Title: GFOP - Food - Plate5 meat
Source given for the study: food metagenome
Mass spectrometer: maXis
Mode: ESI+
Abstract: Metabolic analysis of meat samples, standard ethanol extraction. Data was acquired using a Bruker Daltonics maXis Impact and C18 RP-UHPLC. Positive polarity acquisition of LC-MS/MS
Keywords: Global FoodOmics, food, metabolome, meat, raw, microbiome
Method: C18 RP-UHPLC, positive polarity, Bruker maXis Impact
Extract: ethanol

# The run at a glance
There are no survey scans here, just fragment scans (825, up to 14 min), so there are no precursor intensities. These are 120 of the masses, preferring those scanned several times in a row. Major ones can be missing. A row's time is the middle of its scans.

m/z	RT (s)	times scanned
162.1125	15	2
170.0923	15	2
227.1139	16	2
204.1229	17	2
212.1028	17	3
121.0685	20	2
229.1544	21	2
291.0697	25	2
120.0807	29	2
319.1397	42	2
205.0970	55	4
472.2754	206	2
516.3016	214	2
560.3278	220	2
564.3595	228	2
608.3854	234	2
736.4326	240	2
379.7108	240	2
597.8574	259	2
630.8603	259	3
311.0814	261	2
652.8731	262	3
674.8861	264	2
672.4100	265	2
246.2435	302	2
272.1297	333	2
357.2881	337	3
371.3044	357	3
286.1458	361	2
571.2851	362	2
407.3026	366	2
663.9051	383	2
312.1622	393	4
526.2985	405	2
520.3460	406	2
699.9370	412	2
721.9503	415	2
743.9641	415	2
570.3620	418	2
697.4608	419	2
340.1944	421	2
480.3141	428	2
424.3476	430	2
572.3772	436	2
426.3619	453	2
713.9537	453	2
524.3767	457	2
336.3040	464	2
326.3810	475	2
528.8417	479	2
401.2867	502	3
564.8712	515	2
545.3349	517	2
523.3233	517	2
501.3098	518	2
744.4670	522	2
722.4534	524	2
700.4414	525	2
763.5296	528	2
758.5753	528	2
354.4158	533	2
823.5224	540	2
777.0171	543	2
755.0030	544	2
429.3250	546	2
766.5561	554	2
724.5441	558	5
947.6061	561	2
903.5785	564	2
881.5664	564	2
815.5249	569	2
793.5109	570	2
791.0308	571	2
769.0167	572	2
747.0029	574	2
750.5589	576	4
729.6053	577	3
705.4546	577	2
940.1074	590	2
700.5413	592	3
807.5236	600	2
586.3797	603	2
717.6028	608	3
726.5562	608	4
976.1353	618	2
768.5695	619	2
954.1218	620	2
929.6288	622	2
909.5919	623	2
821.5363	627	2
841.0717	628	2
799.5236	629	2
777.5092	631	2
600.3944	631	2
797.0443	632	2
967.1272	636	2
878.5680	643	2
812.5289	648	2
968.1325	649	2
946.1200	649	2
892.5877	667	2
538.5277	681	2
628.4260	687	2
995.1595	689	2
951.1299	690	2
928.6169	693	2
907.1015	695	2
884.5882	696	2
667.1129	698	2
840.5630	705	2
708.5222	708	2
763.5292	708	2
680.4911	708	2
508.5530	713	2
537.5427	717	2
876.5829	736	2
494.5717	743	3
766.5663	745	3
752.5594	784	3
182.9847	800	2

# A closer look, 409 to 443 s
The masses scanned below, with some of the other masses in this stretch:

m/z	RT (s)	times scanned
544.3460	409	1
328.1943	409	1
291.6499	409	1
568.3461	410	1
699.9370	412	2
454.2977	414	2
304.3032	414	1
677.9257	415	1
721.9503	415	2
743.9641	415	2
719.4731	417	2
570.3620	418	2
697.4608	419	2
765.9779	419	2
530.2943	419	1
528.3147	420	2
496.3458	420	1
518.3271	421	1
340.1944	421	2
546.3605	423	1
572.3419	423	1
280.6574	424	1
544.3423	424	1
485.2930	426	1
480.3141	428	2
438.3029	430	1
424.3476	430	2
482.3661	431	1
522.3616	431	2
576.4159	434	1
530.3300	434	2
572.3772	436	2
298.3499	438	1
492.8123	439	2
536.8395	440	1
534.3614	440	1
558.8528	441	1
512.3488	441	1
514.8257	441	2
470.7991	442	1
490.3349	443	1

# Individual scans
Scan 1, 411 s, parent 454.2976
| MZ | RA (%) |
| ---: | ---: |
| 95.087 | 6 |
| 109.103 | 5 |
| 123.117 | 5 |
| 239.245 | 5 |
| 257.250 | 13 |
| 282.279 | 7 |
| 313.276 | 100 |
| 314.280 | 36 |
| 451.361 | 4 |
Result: Composition C21H45NO7P+; not identified further. Confidence 1.00.
Fragment ions:
  m/z 95.087 C7H11+
  m/z 109.103 C8H13+
  m/z 123.117 C9H15+
  m/z 257.250 C16H33O2+
  m/z 282.279 C18H36NO+
  m/z 313.276 C19H37O3+

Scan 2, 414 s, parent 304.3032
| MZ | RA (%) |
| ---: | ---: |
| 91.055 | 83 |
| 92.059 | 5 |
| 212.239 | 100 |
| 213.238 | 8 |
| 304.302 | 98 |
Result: [M]+ of C21H38N: Benzododecinium, CCCCCCCCCCCC[N+](C)(C)Cc1ccccc1, or an isomer much like it. Confidence 0.96.
Fragment ions:
  m/z 91.055 C7H7+
  m/z 212.239 C14H30N+
  m/z 304.302 precursor

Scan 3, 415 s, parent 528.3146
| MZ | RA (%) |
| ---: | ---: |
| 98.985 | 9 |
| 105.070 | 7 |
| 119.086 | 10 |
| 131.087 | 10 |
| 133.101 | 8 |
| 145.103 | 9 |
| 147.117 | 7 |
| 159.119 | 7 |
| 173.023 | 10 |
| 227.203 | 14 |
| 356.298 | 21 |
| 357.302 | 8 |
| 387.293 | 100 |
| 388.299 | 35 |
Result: Tentatively the lipid LPE 22:5 (C27H46NO7P, [M+H]+). This scan alone may not settle the call. Confidence 0.51.
Fragment ions:
  m/z 98.985 H4O4P+
  m/z 105.070 C8H9+
  m/z 119.086 C9H11+
  m/z 131.087 C10H11+
  m/z 145.103 C11H13+
  m/z 147.117 C11H15+
  m/z 227.203 C14H27O2+
  m/z 356.298 C24H38NO+
  m/z 387.293 C25H39O3+

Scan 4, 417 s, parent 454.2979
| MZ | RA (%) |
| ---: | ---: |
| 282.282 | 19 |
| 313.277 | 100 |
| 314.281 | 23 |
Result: Composition C21H45NO7P+; not identified further. Confidence 1.00.
Fragment ions:
  m/z 313.277 C19H37O3+

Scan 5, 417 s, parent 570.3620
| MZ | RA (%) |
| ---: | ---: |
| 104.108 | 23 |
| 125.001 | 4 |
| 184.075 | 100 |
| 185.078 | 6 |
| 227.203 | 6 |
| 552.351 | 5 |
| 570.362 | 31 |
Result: Probably LPC 22:5, C30H52NO7P, as [M+H]+. Confidence 0.90.
Fragment ions:
  m/z 104.108 C5H14NO+
  m/z 125.001 C2H6O4P+
  m/z 227.203 C14H27O2+
  m/z 552.351 C30H51NO6P+
  m/z 570.362 precursor

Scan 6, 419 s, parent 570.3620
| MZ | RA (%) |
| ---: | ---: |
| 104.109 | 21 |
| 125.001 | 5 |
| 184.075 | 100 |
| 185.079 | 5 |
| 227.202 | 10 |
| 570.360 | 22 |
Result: Probably LPC 22:5, C30H52NO7P, as [M+H]+. Confidence 0.89.
Fragment ions:
  m/z 104.109 C5H14NO+
  m/z 125.001 C2H6O4P+
  m/z 227.202 C14H27O2+
  m/z 570.360 precursor

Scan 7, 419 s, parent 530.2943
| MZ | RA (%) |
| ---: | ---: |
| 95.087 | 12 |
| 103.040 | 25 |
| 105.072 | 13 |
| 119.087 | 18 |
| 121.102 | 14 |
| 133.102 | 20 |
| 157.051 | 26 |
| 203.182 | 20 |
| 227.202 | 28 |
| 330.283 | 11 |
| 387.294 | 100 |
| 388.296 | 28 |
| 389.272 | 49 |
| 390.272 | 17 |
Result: Best ion formula, uncertain: C26H45NO8P+. Confidence 0.87.
Fragment ions:
  m/z 95.087 C7H11+
  m/z 103.040 C4H7O3+
  m/z 121.102 C9H13+
  m/z 203.182 C15H23+
  m/z 227.202 C14H27O2+
  m/z 389.272 C24H37O4+

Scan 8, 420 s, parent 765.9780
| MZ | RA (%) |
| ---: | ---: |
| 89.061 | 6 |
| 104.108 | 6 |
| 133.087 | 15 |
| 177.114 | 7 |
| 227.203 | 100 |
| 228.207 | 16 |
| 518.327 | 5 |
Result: Fragments with one fitting formula: 104.108 C5H14NO+, 89.061 C4H9O2+. No confident formula. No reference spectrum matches.

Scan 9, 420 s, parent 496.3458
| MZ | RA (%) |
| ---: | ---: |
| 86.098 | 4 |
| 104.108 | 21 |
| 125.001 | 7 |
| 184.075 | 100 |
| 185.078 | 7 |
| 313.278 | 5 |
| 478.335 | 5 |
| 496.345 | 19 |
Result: Composition C24H51NO7P+; not identified further. Confidence 0.99.
Fragment ions:
  m/z 86.098 C5H12N+
  m/z 104.108 C5H14NO+
  m/z 125.001 C2H6O4P+
  m/z 496.345 precursor

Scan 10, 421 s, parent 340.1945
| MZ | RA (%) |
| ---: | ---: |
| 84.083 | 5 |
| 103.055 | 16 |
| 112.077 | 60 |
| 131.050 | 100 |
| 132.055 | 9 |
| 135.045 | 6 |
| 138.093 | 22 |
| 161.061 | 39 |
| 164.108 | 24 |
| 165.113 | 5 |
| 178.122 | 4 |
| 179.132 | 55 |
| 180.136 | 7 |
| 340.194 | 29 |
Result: Best ion formula, uncertain: C21H26NO3+. This scan alone may not settle the call. Confidence 0.85.
Fragment ions:
  m/z 103.055 C8H7+
  m/z 112.077 C6H10NO+
  m/z 131.050 C9H7O+
  m/z 135.045 C8H7O2+
  m/z 138.093 C8H12NO+
  m/z 161.061 C10H9O2+
  m/z 164.108 C10H14NO+
  m/z 178.122 C11H16NO+
  m/z 340.194 precursor

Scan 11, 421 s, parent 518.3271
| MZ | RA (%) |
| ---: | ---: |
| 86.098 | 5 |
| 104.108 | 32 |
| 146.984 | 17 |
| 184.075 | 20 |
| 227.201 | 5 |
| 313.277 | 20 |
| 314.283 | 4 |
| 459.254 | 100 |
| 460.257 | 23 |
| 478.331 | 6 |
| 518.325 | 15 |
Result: Composition C24H50NNaO7P+; not identified further.

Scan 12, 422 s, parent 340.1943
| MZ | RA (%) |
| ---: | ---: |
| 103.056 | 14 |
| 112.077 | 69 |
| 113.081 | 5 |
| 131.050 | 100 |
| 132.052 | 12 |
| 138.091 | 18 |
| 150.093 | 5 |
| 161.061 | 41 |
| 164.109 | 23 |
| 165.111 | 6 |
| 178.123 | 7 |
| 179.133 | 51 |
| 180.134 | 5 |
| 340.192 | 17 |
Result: Composition C21H26NO3+; not identified further. This scan alone may not settle the call. Confidence 0.90.
Fragment ions:
  m/z 103.056 C8H7+
  m/z 112.077 C6H10NO+
  m/z 131.050 C9H7O+
  m/z 138.091 C8H12NO+
  m/z 150.093 C9H12NO+
  m/z 161.061 C10H9O2+
  m/z 178.123 C11H16NO+
  m/z 340.192 precursor

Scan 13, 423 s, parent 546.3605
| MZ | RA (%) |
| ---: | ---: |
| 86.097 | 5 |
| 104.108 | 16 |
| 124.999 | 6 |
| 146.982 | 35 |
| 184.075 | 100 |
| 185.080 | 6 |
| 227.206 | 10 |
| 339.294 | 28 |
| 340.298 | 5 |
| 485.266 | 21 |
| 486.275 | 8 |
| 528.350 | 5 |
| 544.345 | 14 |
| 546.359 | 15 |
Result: Probably LPC 20:3, C28H52NO7P, as [M+H]+. Confidence 0.82.
Fragment ions:
  m/z 86.097 C5H12N+
  m/z 104.108 C5H14NO+
  m/z 124.999 C2H6O4P+
  m/z 528.350 C28H51NO6P+
  m/z 546.359 precursor

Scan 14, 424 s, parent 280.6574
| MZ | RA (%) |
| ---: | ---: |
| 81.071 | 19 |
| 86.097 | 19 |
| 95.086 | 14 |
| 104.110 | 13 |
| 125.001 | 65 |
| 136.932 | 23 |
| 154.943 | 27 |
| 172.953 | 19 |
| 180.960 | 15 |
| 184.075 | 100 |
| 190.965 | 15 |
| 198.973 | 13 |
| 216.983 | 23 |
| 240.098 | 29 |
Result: No confident formula. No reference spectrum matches.

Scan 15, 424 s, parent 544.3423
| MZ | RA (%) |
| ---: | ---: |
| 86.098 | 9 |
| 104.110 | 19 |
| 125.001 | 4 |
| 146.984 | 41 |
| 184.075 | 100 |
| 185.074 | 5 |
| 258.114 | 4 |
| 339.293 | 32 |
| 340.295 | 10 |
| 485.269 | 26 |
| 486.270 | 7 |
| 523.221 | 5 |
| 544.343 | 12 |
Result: Tentatively the lipid LPC 20:4 (C28H50NO7P, [M+H]+). Confidence 0.67.
Fragment ions:
  m/z 86.098 C5H12N+
  m/z 125.001 C2H6O4P+
  m/z 146.984 C4H4O4P+
  m/z 258.114 C15H16NO3+
  m/z 485.269 C25H42O7P+
  m/z 544.343 precursor

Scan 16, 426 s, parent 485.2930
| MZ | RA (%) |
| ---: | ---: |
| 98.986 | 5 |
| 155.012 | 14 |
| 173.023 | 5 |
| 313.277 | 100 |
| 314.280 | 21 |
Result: Tentatively the lipid LPG 16:0 (C22H45O9P, [M+H]+). This scan alone may not settle the call. Confidence 0.52.
Fragment ions:
  m/z 313.277 C19H37O3+

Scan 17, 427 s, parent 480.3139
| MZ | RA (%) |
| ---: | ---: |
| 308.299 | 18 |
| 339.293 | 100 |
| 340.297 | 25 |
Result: Composition C23H47NO7P+; not identified further. Some main peaks are unassigned, so the spectrum may be mixed.

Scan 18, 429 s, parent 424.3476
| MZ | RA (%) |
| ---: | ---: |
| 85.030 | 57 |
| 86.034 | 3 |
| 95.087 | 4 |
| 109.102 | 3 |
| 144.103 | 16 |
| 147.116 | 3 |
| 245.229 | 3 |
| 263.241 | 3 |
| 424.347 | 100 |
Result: Fragments with one fitting formula: 144.103 C7H14NO2+, 109.102 C8H13+, 95.087 C7H11+. No confident formula. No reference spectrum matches.

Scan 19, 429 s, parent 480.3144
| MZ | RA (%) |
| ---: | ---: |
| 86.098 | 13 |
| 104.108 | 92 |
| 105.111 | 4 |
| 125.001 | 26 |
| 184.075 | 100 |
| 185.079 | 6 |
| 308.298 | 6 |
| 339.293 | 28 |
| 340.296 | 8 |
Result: Composition C23H47NO7P+; not identified further. Confidence 1.00. Class: Glycerophospholipids.
Fragment ions:
  m/z 86.098 C5H12N+
  m/z 104.108 C5H14NO+
  m/z 125.001 C2H6O4P+
  m/z 308.298 C20H38NO+
  m/z 339.293 C21H39O3+

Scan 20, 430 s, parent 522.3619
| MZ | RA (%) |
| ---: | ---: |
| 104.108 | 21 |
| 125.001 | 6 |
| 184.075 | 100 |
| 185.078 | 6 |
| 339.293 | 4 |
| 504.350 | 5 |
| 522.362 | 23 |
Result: Composition C26H53NO7P+; not identified further. Confidence 1.00.
Fragment ions:
  m/z 104.108 C5H14NO+
  m/z 125.001 C2H6O4P+
  m/z 504.350 C26H51NO6P+
  m/z 522.362 precursor

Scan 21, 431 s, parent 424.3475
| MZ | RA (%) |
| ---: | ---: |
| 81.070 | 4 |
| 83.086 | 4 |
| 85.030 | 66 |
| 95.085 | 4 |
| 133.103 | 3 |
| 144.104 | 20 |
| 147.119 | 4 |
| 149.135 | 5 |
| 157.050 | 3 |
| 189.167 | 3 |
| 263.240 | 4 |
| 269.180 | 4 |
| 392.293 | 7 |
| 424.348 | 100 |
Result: Fragments with one fitting formula: 85.030 C4H5O2+, 83.086 C6H11+, 81.070 C6H9+. No confident formula. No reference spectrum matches.

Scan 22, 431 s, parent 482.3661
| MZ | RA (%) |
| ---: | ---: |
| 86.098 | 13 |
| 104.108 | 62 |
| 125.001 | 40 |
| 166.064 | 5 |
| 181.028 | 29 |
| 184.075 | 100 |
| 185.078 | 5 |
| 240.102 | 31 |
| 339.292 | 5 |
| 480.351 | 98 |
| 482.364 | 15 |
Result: Probably LPC O-16:0, C24H52NO6P, as [M+H]+.

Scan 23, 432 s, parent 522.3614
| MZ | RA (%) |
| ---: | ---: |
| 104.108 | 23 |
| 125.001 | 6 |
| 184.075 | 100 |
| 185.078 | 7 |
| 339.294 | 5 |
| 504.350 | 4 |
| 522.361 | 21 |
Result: Composition C26H53NO7P+; not identified further. Confidence 1.00.
Fragment ions:
  m/z 104.108 C5H14NO+
  m/z 125.001 C2H6O4P+
  m/z 504.350 C26H51NO6P+
  m/z 522.361 precursor

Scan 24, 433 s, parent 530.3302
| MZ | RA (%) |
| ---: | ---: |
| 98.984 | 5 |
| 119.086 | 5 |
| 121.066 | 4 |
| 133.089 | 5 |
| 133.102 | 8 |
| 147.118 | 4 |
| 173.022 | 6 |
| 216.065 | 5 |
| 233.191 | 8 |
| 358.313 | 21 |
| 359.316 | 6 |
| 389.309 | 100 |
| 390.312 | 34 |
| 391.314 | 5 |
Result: Probably LPE 22:4, C27H48NO7P, as [M+H]+. Confidence 0.82.
Fragment ions:
  m/z 98.984 H4O4P+
  m/z 119.086 C9H11+
  m/z 121.066 C8H9O+
  m/z 147.118 C11H15+
  m/z 173.022 C3H10O6P+
  m/z 233.191 C16H25O+
  m/z 358.313 C24H40NO+
  m/z 389.309 C25H41O3+

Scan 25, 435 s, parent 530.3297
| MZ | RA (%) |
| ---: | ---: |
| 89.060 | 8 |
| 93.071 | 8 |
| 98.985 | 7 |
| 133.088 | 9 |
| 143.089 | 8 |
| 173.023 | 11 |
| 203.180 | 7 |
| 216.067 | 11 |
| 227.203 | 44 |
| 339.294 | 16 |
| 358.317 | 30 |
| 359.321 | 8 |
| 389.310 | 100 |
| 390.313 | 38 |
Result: Composition C27H49NO7P+; not identified further. This scan alone may not settle the call.

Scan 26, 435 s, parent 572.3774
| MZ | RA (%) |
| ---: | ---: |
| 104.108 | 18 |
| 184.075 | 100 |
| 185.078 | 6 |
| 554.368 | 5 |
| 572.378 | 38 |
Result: Tentatively the lipid LPC 22:4 (C30H54NO7P, [M+H]+). Confidence 0.53.
Fragment ions:
  m/z 104.108 C5H14NO+
  m/z 572.378 precursor

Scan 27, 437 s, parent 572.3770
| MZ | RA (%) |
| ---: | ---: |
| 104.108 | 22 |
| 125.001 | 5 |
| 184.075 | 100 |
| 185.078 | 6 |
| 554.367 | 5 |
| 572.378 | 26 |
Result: Tentatively the lipid LPC 22:4 (C30H54NO7P, [M+H]+). Confidence 0.53.
Fragment ions:
  m/z 104.108 C5H14NO+
  m/z 125.001 C2H6O4P+
  m/z 554.367 C30H53NO6P+
  m/z 572.378 precursor

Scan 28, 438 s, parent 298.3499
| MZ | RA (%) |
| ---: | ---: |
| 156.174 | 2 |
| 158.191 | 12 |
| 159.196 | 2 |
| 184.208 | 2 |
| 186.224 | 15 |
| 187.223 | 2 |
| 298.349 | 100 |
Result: Best ion formula, uncertain: C20H44N+. This scan alone may not settle the call.

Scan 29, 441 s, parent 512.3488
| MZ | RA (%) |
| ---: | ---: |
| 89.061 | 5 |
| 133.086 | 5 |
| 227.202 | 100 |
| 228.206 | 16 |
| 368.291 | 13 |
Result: Ranked ion formulas (unconfirmed): C30H46N3O4+, score 0.12. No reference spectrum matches.

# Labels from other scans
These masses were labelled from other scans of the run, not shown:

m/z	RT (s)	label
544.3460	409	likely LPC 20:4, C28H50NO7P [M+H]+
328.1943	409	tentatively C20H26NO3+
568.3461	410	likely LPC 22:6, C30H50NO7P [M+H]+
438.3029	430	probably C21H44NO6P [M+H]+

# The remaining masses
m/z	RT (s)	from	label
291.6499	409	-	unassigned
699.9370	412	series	likely a PEG-type polymer or detergent, one of a series with steps of C2H4O
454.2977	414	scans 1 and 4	C21H45NO7P+
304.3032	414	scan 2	Benzododecinium or an isomer, C21H38N [M]+, usually a lab contaminant
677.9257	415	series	likely a PEG-type polymer or detergent, one of a series with steps of C2H4O
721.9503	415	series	likely a PEG-type polymer or detergent, one of a series with steps of C2H4O
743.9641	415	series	likely a PEG-type polymer or detergent, one of a series with steps of C2H4O
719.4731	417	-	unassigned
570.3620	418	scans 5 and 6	likely LPC 22:5, C30H52NO7P [M+H]+
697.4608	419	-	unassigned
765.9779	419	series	likely a PEG-type polymer or detergent, one of a series with steps of C2H4O
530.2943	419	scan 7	tentatively C26H45NO8P+
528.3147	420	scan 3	tentatively LPE 22:5, C27H46NO7P [M+H]+
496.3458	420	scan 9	C24H51NO7P+
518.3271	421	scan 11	probably C24H50NNaO7P+
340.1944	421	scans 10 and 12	tentatively C21H26NO3+
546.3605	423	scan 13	likely LPC 20:3, C28H52NO7P [M+H]+
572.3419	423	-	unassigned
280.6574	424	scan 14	unassigned
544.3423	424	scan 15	tentatively LPC 20:4, C28H50NO7P [M+H]+
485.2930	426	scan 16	tentatively LPG 16:0, C22H45O9P [M+H]+
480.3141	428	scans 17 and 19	probably C23H47NO7P+ (the spectrum may be mixed)
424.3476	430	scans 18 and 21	unassigned
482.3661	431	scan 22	likely LPC O-16:0, C24H52NO6P [M+H]+
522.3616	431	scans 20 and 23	C26H53NO7P+
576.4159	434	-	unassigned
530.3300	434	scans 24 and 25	likely LPE 22:4, C27H48NO7P [M+H]+
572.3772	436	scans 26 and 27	tentatively LPC 22:4, C30H54NO7P [M+H]+
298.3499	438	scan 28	tentatively C20H44N+
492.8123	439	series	likely a PEG-type polymer or detergent, one of a series with steps of C2H4O
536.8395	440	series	likely a PEG-type polymer or detergent, one of a series with steps of C2H4O
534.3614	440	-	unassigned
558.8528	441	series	likely a PEG-type polymer or detergent, one of a series with steps of C2H4O
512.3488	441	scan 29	unassigned
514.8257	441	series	likely a PEG-type polymer or detergent, one of a series with steps of C2H4O
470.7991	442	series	likely a PEG-type polymer or detergent, one of a series with steps of C2H4O
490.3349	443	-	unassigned